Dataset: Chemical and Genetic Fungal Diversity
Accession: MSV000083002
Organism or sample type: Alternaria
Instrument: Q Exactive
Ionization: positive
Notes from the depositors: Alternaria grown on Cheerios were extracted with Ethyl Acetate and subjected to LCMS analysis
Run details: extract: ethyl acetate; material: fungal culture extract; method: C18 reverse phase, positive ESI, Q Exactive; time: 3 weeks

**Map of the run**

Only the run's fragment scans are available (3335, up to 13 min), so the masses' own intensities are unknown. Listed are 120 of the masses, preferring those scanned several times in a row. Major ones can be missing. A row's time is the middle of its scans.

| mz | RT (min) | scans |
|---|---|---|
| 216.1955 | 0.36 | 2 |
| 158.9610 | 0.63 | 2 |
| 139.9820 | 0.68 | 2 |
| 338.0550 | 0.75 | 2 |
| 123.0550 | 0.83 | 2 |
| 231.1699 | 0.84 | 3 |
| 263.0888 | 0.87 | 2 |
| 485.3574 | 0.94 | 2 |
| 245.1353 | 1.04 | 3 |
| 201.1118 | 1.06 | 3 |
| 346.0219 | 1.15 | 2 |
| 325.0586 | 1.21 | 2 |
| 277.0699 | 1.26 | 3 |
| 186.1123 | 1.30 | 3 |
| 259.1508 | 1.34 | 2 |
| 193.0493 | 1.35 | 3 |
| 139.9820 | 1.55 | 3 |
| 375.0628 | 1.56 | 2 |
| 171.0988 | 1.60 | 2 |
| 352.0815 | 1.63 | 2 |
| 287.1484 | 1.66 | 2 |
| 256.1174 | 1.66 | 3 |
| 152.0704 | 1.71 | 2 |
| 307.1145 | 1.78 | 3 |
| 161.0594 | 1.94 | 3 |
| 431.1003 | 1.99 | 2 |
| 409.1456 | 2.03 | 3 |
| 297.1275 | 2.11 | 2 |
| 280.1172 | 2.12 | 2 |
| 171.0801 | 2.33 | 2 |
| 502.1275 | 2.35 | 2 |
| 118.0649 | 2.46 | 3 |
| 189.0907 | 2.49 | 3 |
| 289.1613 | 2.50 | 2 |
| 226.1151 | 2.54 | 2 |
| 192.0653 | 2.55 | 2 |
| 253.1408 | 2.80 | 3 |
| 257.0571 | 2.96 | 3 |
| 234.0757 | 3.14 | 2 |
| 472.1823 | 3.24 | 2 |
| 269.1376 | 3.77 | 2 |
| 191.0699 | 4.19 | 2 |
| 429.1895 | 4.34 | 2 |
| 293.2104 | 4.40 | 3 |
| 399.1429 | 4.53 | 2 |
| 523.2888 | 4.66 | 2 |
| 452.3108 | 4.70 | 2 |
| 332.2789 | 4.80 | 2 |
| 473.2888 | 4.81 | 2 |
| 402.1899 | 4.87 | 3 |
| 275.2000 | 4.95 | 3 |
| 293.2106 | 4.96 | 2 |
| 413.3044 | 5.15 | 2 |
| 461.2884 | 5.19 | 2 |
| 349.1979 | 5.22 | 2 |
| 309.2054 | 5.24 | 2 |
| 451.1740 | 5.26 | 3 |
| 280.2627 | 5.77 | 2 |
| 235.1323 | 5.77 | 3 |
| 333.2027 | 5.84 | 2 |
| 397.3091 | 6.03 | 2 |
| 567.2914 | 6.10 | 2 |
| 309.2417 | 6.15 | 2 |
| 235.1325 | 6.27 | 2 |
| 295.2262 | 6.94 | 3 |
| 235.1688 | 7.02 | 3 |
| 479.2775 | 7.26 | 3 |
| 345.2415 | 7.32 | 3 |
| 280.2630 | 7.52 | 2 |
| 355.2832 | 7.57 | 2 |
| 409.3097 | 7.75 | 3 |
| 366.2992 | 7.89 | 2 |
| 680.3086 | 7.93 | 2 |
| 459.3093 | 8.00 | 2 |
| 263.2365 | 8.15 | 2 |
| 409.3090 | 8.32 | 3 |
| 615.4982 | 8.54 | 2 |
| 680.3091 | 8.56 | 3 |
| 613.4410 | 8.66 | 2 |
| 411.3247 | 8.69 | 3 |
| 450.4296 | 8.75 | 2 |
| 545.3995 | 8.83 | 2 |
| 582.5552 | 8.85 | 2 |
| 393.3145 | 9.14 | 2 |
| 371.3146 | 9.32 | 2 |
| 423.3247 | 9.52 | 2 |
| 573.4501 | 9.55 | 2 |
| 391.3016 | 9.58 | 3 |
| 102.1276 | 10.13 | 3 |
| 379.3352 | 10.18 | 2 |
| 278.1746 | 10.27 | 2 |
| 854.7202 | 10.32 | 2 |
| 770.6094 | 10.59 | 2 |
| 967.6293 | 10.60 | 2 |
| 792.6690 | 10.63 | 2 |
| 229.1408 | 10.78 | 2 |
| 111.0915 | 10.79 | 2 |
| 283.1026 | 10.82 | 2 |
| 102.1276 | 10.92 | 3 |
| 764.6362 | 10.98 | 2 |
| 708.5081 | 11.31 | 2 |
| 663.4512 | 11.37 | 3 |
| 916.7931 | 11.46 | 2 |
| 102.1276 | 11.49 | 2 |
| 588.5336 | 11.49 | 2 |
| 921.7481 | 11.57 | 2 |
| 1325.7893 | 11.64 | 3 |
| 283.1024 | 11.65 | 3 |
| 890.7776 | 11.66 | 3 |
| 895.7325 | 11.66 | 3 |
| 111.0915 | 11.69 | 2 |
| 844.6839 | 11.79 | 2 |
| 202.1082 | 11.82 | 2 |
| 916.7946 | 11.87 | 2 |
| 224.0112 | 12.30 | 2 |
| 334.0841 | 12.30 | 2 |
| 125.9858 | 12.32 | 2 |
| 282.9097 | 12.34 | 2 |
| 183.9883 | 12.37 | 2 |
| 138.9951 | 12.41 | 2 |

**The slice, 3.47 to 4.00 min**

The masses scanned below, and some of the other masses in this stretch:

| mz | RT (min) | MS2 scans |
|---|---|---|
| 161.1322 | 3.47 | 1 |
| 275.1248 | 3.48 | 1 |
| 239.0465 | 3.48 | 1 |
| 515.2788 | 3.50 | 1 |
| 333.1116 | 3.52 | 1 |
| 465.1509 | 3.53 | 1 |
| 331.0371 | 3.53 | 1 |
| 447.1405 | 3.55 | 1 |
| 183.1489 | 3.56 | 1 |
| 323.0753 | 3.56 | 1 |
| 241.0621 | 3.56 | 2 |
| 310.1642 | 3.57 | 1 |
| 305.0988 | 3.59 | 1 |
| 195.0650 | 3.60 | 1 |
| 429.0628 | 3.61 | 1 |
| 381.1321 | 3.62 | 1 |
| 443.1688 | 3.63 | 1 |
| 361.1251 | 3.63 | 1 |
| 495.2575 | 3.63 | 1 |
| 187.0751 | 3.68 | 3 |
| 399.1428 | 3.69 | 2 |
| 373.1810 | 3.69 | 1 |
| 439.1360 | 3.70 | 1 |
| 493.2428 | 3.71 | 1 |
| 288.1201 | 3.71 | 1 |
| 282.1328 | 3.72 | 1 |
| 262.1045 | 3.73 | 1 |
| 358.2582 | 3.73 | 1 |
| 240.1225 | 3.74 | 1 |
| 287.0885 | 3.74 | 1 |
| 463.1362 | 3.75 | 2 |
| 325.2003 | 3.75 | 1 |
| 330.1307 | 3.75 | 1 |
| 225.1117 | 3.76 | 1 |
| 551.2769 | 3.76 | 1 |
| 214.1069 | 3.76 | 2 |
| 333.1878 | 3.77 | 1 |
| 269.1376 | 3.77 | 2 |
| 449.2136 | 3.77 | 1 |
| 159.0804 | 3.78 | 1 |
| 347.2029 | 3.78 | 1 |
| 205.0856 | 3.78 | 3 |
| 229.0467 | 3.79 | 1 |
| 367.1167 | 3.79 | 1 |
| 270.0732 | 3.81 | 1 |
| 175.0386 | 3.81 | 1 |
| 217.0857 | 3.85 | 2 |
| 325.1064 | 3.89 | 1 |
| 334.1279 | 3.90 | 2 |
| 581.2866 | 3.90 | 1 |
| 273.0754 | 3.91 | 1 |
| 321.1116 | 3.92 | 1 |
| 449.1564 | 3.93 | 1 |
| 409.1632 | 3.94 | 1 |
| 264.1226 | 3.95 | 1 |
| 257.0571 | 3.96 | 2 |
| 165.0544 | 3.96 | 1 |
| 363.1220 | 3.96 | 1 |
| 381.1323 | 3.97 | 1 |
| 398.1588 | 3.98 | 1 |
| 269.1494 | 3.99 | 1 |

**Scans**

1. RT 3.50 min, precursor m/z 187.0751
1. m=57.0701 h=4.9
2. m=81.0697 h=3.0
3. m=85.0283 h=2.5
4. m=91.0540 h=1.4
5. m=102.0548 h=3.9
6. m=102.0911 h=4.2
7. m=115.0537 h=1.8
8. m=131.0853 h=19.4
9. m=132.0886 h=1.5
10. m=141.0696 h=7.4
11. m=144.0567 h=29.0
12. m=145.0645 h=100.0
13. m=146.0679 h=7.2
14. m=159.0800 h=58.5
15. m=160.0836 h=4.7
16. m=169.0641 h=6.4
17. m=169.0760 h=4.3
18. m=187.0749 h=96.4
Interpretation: Ion formula C12H11O2+; adduct and structure open.
Fragment ions: m/z 131.0853 C10H11+; m/z 141.0696 C11H9+; m/z 144.0567 C10H8O+•; m/z 145.0645 C10H9O+; m/z 159.0800 C11H11O+; m/z 169.0641 C12H9O+; m/z 187.0749 C12H11O2+ (precursor)

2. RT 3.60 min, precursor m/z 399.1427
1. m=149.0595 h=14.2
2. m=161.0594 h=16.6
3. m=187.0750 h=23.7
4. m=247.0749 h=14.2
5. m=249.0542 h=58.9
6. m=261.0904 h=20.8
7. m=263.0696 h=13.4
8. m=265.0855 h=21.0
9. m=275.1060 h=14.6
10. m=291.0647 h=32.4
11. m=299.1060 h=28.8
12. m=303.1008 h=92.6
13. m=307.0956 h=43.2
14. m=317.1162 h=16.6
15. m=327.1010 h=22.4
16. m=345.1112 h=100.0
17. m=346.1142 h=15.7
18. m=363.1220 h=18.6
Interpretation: C22H23O7+; most likely C22H22O7 as [M+H]+. No structure assigned.
Fragment ions: m/z 149.0595 C9H9O2+; m/z 161.0594 C10H9O2+; m/z 187.0750 C12H11O2+; m/z 247.0749 C17H11O2+; m/z 249.0542 C16H9O3+; m/z 261.0904 C18H13O2+; m/z 263.0696 C17H11O3+; m/z 265.0855 C17H13O3+; m/z 275.1060 C19H15O2+; m/z 299.1060 C21H15O2+; m/z 303.1008 C20H15O3+; m/z 307.0956 C19H15O4+; m/z 317.1162 C21H17O3+; m/z 327.1010 C22H15O3+; m/z 345.1112 C22H17O4+; m/z 363.1220 C22H19O5+

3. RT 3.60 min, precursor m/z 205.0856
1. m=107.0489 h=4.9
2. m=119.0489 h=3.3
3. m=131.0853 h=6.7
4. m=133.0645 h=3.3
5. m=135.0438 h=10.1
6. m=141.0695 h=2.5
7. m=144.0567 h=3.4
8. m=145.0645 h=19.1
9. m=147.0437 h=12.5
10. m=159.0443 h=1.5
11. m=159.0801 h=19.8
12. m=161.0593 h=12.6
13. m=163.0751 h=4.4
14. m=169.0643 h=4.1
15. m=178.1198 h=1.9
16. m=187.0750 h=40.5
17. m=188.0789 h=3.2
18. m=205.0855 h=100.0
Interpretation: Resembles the [M+H-H2O]+ spectrum of 8-hydroxy-3-(4-oxopentyl)-3,4-dihydroisochromen-1-one (CC(=O)CCCC1Cc2cccc(O)c2C(=O)O1, m/z 231.1016); the precursor differs by -C2H2. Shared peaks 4, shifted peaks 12. Ion formula C12H13O3+. The link is tentative.
Fragment ions: m/z 107.0489 C7H7O+; m/z 119.0489 C8H7O+; m/z 131.0853 C10H11+; m/z 133.0645 C9H9O+; m/z 135.0438 C8H7O2+; m/z 141.0695 C11H9+; m/z 145.0645 C10H9O+; m/z 147.0437 C9H7O2+; m/z 159.0801 C11H11O+; m/z 161.0593 C10H9O2+; m/z 163.0751 C10H11O2+; m/z 169.0643 C12H9O+; m/z 187.0750 C12H11O2+; m/z 205.0855 C12H13O3+ (precursor)

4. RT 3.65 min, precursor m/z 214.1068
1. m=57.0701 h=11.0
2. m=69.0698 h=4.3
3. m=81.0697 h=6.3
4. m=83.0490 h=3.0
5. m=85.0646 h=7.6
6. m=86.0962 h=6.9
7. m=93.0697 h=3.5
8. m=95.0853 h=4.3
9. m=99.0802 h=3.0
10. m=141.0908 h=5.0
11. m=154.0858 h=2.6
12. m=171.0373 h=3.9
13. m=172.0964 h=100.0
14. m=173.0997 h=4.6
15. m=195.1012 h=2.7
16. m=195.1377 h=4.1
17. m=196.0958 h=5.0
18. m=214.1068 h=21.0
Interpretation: Ion formula C10H16NO4+; adduct and structure open.
Fragment ions: m/z 57.0701 C4H9+; m/z 69.0698 C5H9+; m/z 81.0697 C6H9+; m/z 85.0646 C5H9O+; m/z 86.0962 C5H12N+; m/z 95.0853 C7H11+; m/z 141.0908 C8H13O2+; m/z 172.0964 C8H14NO3+; m/z 196.0958 C10H14NO3+; m/z 214.1068 C10H16NO4+ (precursor)

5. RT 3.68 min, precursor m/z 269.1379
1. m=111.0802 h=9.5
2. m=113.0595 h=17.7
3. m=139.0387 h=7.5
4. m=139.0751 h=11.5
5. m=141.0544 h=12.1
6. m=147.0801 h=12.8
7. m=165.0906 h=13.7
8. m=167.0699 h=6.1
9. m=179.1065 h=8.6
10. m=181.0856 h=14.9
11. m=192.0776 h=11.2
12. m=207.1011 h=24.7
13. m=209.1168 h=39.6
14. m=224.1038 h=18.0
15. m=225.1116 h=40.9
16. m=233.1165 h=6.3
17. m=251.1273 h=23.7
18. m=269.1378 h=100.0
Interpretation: Ion formula C14H21O5+; adduct and structure open.
Fragment ions: m/z 111.0802 C7H11O+; m/z 113.0595 C6H9O2+; m/z 139.0387 C7H7O3+; m/z 139.0751 C8H11O2+; m/z 141.0544 C7H9O3+; m/z 147.0801 C10H11O+; m/z 165.0906 C10H13O2+; m/z 167.0699 C9H11O3+; m/z 179.1065 C11H15O2+; m/z 181.0856 C10H13O3+; m/z 192.0776 C11H12O3+•; m/z 207.1011 C12H15O3+; m/z 209.1168 C12H17O3+; m/z 224.1038 C12H16O4+•; m/z 225.1116 C12H17O4+; m/z 233.1165 C14H17O3+; m/z 251.1273 C14H19O4+; m/z 269.1378 C14H21O5+ (precursor)

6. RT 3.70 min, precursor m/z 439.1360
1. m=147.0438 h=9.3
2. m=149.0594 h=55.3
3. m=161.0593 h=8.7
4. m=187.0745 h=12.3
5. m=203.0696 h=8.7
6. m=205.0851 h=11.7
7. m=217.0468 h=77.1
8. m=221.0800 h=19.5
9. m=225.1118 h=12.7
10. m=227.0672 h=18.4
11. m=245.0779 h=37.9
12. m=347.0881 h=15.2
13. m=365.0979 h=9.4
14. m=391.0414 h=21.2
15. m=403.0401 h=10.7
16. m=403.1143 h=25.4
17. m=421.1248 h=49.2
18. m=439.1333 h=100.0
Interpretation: C22H24NaO8+; most likely C22H24O8 as [M+Na]+. No structure assigned.
Fragment ions: m/z 147.0438 C9H7O2+; m/z 149.0594 C9H9O2+; m/z 161.0593 C10H9O2+; m/z 187.0745 C12H11O2+; m/z 203.0696 C12H11O3+; m/z 205.0851 C12H13O3+; m/z 217.0468 C10H10NaO4+; m/z 221.0800 C12H13O4+; m/z 225.1118 C12H17O4+; m/z 227.0672 C12H12NaO3+; m/z 245.0779 C12H14NaO4+; m/z 347.0881 C19H16NaO5+; m/z 365.0979 C19H18NaO6+; m/z 421.1248 C22H22NaO7+; m/z 439.1333 C22H24NaO8+ (precursor)

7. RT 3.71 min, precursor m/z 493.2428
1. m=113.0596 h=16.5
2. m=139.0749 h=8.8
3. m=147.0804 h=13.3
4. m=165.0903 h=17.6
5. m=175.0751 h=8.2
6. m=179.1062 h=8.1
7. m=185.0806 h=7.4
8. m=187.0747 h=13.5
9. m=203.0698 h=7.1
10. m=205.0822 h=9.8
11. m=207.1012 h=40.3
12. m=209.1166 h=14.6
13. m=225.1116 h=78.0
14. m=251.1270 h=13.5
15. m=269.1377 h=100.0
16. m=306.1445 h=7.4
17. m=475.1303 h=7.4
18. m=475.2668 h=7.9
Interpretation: Ion formula probably C26H37O9+.
Fragment ions: m/z 113.0596 C6H9O2+; m/z 139.0749 C8H11O2+; m/z 147.0804 C10H11O+; m/z 165.0903 C10H13O2+; m/z 175.0751 C11H11O2+; m/z 179.1062 C11H15O2+; m/z 185.0806 C9H13O4+; m/z 187.0747 C12H11O2+; m/z 203.0698 C12H11O3+; m/z 207.1012 C12H15O3+; m/z 209.1166 C12H17O3+; m/z 225.1116 C12H17O4+; m/z 251.1270 C14H19O4+; m/z 269.1377 C14H21O5+

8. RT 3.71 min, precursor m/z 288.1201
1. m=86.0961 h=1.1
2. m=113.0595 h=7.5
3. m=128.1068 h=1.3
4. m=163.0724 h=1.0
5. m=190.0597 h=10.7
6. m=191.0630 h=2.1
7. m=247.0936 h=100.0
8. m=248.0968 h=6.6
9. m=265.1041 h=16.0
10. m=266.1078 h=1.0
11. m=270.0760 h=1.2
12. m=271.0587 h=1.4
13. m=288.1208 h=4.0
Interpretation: Ion formula probably C14H19NNaO4+. This ion alone may not settle the call.
Fragment ions: m/z 113.0595 C6H9O2+; m/z 190.0597 C9H11NaO3+•; m/z 247.0936 C12H16NaO4+; m/z 288.1208 C14H19NNaO4+ (precursor)

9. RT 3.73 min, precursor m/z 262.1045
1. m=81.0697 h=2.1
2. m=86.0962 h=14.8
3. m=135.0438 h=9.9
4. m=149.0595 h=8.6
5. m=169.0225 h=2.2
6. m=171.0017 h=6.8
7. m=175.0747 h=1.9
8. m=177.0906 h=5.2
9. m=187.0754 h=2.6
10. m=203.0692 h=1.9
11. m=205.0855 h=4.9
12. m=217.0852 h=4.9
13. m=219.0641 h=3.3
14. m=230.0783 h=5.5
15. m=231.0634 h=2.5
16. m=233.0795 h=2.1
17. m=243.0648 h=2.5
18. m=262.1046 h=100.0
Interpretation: Ion formula probably C12H17NNaO4+.
Structure candidates for C12H17NO4 [M+Na]+, most likely first: Methyldopate, CCOC(=O)C(C)(N)Cc1ccc(O)c(O)c1 (0.26); CN=CC1=C(O)C(C(=O)OC)C(C)(C)CC1=O (0.03); something else (0.71)
Fragment ions: m/z 81.0697 C6H9+; m/z 86.0962 C5H12N+; m/z 135.0438 C8H7O2+; m/z 149.0595 C9H9O2+; m/z 175.0747 C11H11O2+; m/z 177.0906 C11H13O2+; m/z 187.0754 C12H11O2+; m/z 203.0692 C12H11O3+; m/z 205.0855 C12H13O3+; m/z 230.0783 C11H13NNaO3+; m/z 262.1046 C12H17NNaO4+ (precursor)

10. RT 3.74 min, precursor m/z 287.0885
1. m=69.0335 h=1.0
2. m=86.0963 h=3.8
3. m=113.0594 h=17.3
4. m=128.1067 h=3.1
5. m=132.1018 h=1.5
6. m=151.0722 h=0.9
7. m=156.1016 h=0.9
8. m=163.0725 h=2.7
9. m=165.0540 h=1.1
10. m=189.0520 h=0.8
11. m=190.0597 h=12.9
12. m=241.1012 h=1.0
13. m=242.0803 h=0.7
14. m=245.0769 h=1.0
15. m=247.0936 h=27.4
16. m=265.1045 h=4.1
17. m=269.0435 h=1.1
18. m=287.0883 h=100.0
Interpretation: By mass alone: 132.1018 C6H14NO2+, 128.1067 C7H14NO+, 113.0594 C6H9O2+, 86.0963 C5H12N+.

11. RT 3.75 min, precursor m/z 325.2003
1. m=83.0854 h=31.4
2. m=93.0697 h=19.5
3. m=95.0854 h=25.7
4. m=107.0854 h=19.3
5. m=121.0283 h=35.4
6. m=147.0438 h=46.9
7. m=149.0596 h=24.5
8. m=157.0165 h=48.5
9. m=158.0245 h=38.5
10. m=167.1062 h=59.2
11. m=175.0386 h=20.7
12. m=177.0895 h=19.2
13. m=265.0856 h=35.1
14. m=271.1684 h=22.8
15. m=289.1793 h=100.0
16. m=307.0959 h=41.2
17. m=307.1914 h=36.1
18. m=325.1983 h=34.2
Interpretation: Ion formula probably C18H29O5+.
Fragment ions: m/z 83.0854 C6H11+; m/z 93.0697 C7H9+; m/z 95.0854 C7H11+; m/z 107.0854 C8H11+; m/z 121.0283 C7H5O2+; m/z 147.0438 C9H7O2+; m/z 149.0596 C9H9O2+; m/z 167.1062 C10H15O2+; m/z 175.0386 C10H7O3+; m/z 271.1684 C18H23O2+; m/z 289.1793 C18H25O3+; m/z 325.1983 C18H29O5+ (precursor)

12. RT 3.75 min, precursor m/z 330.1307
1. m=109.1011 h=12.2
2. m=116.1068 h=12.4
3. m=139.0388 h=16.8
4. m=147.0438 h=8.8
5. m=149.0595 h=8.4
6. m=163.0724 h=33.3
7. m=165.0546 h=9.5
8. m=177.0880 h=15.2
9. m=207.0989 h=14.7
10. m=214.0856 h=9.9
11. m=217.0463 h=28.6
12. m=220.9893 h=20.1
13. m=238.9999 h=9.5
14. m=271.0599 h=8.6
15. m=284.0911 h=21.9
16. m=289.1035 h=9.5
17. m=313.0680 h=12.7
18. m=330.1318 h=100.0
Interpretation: Ion formula probably C16H21NNaO5+. A better scan would help confirm this.
Fragment ions: m/z 109.1011 C8H13+; m/z 116.1068 C6H14NO+; m/z 139.0388 C7H7O3+; m/z 147.0438 C9H7O2+; m/z 149.0595 C9H9O2+; m/z 163.0724 C8H12NaO2+; m/z 165.0546 C9H9O3+; m/z 177.0880 C9H14NaO2+; m/z 207.0989 C10H16NaO3+; m/z 214.0856 C13H12NO2+; m/z 217.0463 C10H10NaO4+; m/z 289.1035 C14H18NaO5+; m/z 330.1318 C16H21NNaO5+ (precursor)

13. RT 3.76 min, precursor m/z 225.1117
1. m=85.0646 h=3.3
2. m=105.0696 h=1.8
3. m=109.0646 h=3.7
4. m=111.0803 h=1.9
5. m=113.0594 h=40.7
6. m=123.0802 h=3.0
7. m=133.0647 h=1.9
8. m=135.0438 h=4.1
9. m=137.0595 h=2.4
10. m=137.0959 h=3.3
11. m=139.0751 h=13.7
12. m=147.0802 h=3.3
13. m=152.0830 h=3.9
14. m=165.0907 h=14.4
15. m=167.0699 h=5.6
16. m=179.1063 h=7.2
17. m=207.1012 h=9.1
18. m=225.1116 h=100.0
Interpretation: Ion formula C12H17O4+; adduct and structure open.
Fragment ions: m/z 85.0646 C5H9O+; m/z 105.0696 C8H9+; m/z 109.0646 C7H9O+; m/z 111.0803 C7H11O+; m/z 113.0594 C6H9O2+; m/z 123.0802 C8H11O+; m/z 133.0647 C9H9O+; m/z 135.0438 C8H7O2+; m/z 137.0595 C8H9O2+; m/z 137.0959 C9H13O+; m/z 139.0751 C8H11O2+; m/z 147.0802 C10H11O+; m/z 165.0907 C10H13O2+; m/z 167.0699 C9H11O3+; m/z 179.1063 C11H15O2+; m/z 207.1012 C12H15O3+; m/z 225.1116 C12H17O4+ (precursor)

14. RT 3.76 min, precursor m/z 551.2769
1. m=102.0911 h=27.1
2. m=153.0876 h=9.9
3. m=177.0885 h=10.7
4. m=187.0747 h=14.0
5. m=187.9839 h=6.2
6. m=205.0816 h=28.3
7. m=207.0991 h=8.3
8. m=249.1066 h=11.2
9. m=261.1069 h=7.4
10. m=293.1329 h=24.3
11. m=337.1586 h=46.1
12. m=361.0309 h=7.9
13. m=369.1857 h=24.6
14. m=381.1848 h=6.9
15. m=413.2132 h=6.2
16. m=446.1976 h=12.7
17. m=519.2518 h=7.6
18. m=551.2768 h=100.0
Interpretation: Losses from the precursor: CH4O to 519.2518. By mass alone: 102.0911 C5H12NO+.

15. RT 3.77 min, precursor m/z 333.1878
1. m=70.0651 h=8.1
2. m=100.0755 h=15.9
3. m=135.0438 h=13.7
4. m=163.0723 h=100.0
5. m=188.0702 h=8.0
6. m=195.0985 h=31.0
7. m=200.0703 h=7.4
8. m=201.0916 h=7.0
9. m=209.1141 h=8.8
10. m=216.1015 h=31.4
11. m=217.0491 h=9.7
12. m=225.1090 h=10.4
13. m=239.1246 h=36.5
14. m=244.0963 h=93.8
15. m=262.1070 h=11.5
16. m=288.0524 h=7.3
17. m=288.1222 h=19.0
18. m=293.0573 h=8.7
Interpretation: Ion formula C12H25N6O5+; adduct and structure open. A better scan would help confirm this.

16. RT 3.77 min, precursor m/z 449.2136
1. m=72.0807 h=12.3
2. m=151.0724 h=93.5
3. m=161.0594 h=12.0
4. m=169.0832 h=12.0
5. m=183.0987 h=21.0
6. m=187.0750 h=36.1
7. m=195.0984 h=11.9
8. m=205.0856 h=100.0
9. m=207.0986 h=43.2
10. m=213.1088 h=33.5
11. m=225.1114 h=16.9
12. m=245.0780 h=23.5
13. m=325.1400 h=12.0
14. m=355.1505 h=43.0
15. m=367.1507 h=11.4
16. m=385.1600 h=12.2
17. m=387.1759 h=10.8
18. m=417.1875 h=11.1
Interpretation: Ion formula probably C22H34NaO8+. A better scan would help confirm this.
Fragment ions: m/z 151.0724 C7H12NaO2+; m/z 161.0594 C10H9O2+; m/z 169.0832 C7H14NaO3+; m/z 183.0987 C8H16NaO3+; m/z 187.0750 C12H11O2+; m/z 195.0984 C9H16NaO3+; m/z 205.0856 C12H13O3+; m/z 207.0986 C10H16NaO3+; m/z 213.1088 C9H18NaO4+; m/z 225.1114 C12H17O4+; m/z 245.0780 C12H14NaO4+; m/z 387.1759 C20H28NaO6+; m/z 417.1875 C21H30NaO7+

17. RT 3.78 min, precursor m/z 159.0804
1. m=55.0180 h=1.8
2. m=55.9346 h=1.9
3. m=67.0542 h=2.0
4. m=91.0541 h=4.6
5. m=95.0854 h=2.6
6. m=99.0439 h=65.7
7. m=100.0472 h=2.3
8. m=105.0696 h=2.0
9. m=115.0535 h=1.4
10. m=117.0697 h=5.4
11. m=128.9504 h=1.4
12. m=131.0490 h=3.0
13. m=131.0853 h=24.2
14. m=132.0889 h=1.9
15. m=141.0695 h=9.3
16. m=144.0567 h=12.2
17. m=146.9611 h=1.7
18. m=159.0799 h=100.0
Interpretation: Ion formula probably C11H11O+.

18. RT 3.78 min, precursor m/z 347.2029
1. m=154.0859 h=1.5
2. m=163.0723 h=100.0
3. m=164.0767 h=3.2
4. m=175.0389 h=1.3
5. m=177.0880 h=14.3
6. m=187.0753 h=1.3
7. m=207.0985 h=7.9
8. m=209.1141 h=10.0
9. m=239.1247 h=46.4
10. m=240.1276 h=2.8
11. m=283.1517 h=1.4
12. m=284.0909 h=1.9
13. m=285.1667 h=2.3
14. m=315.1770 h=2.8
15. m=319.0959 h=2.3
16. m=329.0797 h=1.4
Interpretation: Tentatively COCNc1nc(N(COC)COC)nc(N(COC)COC)n1 (C13H26N6O5, [M+H]+). Class: Triazines.
Structure candidates for C13H26N6O5 [M+H]+, most likely first: COCNc1nc(N(COC)COC)nc(N(COC)COC)n1 (0.69); something else (0.31)
Fragment ions: m/z 163.0723 C6H7N6+; m/z 177.0880 C7H9N6+

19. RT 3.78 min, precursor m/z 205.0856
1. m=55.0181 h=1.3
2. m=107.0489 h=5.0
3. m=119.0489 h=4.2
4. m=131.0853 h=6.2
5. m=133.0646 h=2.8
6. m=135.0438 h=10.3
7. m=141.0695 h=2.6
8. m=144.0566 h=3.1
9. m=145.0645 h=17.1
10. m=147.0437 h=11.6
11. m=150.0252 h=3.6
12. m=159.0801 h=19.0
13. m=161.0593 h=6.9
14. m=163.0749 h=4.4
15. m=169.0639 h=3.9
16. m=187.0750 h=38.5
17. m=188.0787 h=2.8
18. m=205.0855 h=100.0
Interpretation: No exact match. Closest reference: 8-hydroxy-3-(4-oxopentyl)-3,4-dihydroisochromen-1-one, CC(=O)CCCC1Cc2cccc(O)c2C(=O)O1 ([M+H-H2O]+ 231.1016), shifted by -26.0157 (-C2H2). 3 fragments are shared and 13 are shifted. Ion formula C12H13O3+. The formula is firmer than the structure.
Fragment ions: m/z 55.0181 C3H3O+; m/z 107.0489 C7H7O+; m/z 119.0489 C8H7O+; m/z 131.0853 C10H11+; m/z 133.0646 C9H9O+; m/z 135.0438 C8H7O2+; m/z 141.0695 C11H9+; m/z 145.0645 C10H9O+; m/z 147.0437 C9H7O2+; m/z 159.0801 C11H11O+; m/z 161.0593 C10H9O2+; m/z 163.0749 C10H11O2+; m/z 169.0639 C12H9O+; m/z 187.0750 C12H11O2+; m/z 205.0855 C12H13O3+ (precursor)

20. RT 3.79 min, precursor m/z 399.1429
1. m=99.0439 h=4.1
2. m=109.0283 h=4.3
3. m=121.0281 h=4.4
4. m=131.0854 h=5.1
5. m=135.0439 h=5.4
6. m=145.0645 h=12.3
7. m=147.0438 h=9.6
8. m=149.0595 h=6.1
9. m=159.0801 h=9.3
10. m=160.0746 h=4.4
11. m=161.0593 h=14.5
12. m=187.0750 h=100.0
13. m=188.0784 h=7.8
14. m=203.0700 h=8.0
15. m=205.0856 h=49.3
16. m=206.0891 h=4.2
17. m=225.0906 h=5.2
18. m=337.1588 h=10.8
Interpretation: C22H23O7+; most likely C22H22O7 as [M+H]+. No structure assigned.
Fragment ions: m/z 99.0439 C5H7O2+; m/z 109.0283 C6H5O2+; m/z 121.0281 C7H5O2+; m/z 131.0854 C10H11+; m/z 135.0439 C8H7O2+; m/z 145.0645 C10H9O+; m/z 147.0438 C9H7O2+; m/z 149.0595 C9H9O2+; m/z 159.0801 C11H11O+; m/z 161.0593 C10H9O2+; m/z 187.0750 C12H11O2+; m/z 203.0700 C12H11O3+; m/z 205.0856 C12H13O3+; m/z 225.0906 C15H13O2+

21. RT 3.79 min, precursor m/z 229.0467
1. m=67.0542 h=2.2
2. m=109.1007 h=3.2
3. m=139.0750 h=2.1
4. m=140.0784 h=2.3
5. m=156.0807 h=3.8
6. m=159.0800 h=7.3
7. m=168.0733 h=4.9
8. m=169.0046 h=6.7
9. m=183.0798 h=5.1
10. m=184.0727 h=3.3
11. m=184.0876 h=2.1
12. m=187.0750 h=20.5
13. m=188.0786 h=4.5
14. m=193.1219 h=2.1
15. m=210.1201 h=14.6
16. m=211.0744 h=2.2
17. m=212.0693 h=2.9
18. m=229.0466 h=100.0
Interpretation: Ion formula probably C11H10NaO4+. This ion alone may not settle the call.

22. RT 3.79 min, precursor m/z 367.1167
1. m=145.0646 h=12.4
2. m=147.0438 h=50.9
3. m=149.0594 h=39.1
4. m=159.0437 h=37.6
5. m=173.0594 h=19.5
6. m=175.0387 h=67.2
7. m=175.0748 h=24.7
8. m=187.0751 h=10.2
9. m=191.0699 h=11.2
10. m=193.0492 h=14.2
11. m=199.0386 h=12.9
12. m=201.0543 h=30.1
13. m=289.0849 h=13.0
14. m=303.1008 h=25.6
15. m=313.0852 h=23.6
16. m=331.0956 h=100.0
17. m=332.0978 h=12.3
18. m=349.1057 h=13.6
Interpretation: Ion formula C21H19O6+; adduct and structure open.
Fragment ions: m/z 145.0646 C10H9O+; m/z 147.0438 C9H7O2+; m/z 149.0594 C9H9O2+; m/z 159.0437 C10H7O2+; m/z 173.0594 C11H9O2+; m/z 175.0387 C10H7O3+; m/z 175.0748 C11H11O2+; m/z 187.0751 C12H11O2+; m/z 191.0699 C11H11O3+; m/z 193.0492 C10H9O4+; m/z 199.0386 C12H7O3+; m/z 201.0543 C12H9O3+; m/z 289.0849 C19H13O3+; m/z 303.1008 C20H15O3+; m/z 313.0852 C21H13O3+; m/z 331.0956 C21H15O4+; m/z 349.1057 C21H17O5+

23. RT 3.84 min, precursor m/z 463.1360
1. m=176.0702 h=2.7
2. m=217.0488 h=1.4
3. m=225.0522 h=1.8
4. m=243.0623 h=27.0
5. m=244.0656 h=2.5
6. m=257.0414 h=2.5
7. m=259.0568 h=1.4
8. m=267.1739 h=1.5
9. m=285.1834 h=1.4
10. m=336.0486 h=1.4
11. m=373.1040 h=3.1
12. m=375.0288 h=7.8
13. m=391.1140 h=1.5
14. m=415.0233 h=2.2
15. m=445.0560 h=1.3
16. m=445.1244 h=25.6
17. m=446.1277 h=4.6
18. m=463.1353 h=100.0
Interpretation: Ion formula probably C24H24NaO8+.
Fragment ions: m/z 217.0488 C12H9O4+; m/z 225.0522 C12H10NaO3+; m/z 243.0623 C12H12NaO4+; m/z 257.0414 C12H10NaO5+; m/z 259.0568 C12H12NaO5+; m/z 373.1040 C21H18NaO5+; m/z 391.1140 C21H20NaO6+; m/z 445.1244 C24H22NaO7+; m/z 463.1353 C24H24NaO8+ (precursor)

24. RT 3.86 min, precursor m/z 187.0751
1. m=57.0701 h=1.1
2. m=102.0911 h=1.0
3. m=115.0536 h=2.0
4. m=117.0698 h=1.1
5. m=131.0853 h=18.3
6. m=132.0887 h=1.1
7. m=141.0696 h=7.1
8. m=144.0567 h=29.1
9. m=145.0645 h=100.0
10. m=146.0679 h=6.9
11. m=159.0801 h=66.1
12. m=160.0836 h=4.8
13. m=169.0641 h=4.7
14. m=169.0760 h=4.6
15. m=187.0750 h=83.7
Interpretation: Ion formula C12H11O2+; adduct and structure open.
Fragment ions: m/z 131.0853 C10H11+; m/z 141.0696 C11H9+; m/z 144.0567 C10H8O+•; m/z 145.0645 C10H9O+; m/z 159.0801 C11H11O+; m/z 169.0641 C12H9O+; m/z 187.0750 C12H11O2+ (precursor)

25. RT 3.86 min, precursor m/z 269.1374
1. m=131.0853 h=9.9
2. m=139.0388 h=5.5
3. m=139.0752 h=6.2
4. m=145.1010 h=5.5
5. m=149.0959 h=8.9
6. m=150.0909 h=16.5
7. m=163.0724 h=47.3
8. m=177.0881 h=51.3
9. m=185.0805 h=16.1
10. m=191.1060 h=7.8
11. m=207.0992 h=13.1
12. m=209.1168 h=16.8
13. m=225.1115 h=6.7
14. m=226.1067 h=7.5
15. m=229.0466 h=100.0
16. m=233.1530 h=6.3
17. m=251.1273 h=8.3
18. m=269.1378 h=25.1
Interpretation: Ion formula C14H21O5+; adduct and structure open. A better scan would help confirm this. Some main peaks are unassigned, so the spectrum may be mixed.

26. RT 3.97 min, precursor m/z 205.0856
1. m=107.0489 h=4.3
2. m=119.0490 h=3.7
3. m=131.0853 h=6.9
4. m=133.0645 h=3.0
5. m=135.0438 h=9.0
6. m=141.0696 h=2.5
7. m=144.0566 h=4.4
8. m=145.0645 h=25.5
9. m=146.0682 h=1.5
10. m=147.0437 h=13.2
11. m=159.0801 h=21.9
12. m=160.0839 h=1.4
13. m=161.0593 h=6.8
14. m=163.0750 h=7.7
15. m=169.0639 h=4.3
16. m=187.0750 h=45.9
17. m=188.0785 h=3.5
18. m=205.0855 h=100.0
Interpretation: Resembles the [M+H-H2O]+ spectrum of 8-hydroxy-3-(4-oxopentyl)-3,4-dihydroisochromen-1-one (CC(=O)CCCC1Cc2cccc(O)c2C(=O)O1, m/z 231.1016); the precursor differs by -C2H2. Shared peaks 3, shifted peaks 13. That gives C12H13O3+. The link is tentative.
Fragment ions: m/z 107.0489 C7H7O+; m/z 119.0490 C8H7O+; m/z 131.0853 C10H11+; m/z 133.0645 C9H9O+; m/z 135.0438 C8H7O2+; m/z 141.0696 C11H9+; m/z 145.0645 C10H9O+; m/z 147.0437 C9H7O2+; m/z 159.0801 C11H11O+; m/z 161.0593 C10H9O2+; m/z 163.0750 C10H11O2+; m/z 169.0639 C12H9O+; m/z 187.0750 C12H11O2+; m/z 205.0855 C12H13O3+ (precursor)

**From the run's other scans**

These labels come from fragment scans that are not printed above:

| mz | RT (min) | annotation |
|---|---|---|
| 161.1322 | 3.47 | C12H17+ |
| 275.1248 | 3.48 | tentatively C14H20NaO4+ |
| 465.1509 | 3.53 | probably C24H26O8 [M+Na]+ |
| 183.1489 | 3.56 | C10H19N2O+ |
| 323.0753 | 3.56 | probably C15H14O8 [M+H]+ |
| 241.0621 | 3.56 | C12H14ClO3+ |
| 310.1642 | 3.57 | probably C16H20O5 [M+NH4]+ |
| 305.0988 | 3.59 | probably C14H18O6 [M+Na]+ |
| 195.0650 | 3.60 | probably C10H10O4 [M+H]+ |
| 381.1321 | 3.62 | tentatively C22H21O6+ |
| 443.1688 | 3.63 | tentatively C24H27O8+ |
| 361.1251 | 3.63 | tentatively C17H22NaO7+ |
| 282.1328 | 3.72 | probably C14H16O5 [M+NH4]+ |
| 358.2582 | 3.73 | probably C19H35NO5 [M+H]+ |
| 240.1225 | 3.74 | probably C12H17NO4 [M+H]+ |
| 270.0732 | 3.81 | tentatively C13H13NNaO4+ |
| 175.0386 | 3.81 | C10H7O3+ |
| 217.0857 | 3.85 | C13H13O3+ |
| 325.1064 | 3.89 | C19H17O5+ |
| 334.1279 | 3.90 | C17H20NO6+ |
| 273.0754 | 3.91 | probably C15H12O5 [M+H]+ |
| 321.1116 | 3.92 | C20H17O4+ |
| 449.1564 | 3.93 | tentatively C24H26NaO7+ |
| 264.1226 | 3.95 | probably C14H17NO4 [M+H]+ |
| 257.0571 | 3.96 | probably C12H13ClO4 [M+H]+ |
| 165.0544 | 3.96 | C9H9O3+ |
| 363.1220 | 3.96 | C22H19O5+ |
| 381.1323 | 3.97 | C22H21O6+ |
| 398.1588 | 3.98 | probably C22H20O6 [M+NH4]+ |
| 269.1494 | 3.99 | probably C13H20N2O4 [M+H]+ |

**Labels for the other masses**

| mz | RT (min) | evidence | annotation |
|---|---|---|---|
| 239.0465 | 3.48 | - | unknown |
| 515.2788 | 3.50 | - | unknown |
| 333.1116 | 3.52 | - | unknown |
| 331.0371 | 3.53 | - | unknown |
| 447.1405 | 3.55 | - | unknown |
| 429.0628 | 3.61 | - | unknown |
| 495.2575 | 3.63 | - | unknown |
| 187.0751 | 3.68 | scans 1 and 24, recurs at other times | C12H11O2+ (perhaps background, or a peak's tail) |
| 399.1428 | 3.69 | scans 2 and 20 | probably C22H22O7 [M+H]+ |
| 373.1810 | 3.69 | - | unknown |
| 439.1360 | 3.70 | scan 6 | probably C22H24O8 [M+Na]+ |
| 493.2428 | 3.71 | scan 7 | tentatively C26H37O9+ |
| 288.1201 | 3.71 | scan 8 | tentatively C14H19NNaO4+ |
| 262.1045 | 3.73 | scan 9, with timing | probably [M+Na]+ of the molecule that gives 240.1225 (C12H17NO4) |
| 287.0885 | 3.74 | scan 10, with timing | probably [M+Na]+ of the molecule that gives 282.1328 (C14H16O5) |
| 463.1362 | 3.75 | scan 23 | tentatively C24H24NaO8+ |
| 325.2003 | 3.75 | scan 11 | tentatively C18H29O5+ |
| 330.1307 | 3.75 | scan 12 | tentatively C16H21NNaO5+ |
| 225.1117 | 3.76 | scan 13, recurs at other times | C12H17O4+ (perhaps background, or a peak's tail) |
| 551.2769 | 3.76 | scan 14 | unknown |
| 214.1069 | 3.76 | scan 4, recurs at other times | C10H16NO4+ (perhaps background, or a peak's tail) |
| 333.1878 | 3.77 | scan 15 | probably C12H25N6O5+ |
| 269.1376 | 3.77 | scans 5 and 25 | C14H21O5+ |
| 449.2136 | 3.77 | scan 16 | tentatively C22H34NaO8+ |
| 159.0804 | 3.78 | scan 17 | tentatively C11H11O+ |
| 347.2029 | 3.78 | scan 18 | tentatively COCNc1nc(N(COC)COC)nc(N(COC)COC)n1, C13H26N6O5 [M+H]+, usually a lab contaminant |
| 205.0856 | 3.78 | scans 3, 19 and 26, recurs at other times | C12H13O3+ (perhaps background, or a peak's tail) |
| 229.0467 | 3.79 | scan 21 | tentatively C11H10NaO4+ |
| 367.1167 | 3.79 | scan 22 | C21H19O6+ |
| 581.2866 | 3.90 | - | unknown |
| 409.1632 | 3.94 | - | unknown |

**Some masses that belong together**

- At 3.72 min, 2 masses probably come from one molecule, C14H16O5: 282.1328 [M+NH4]+ and 287.0885 [M+Na]+.
- At 3.74 min, 2 masses probably come from one molecule, C12H17NO4: 240.1225 [M+H]+ and 262.1045 [M+Na]+.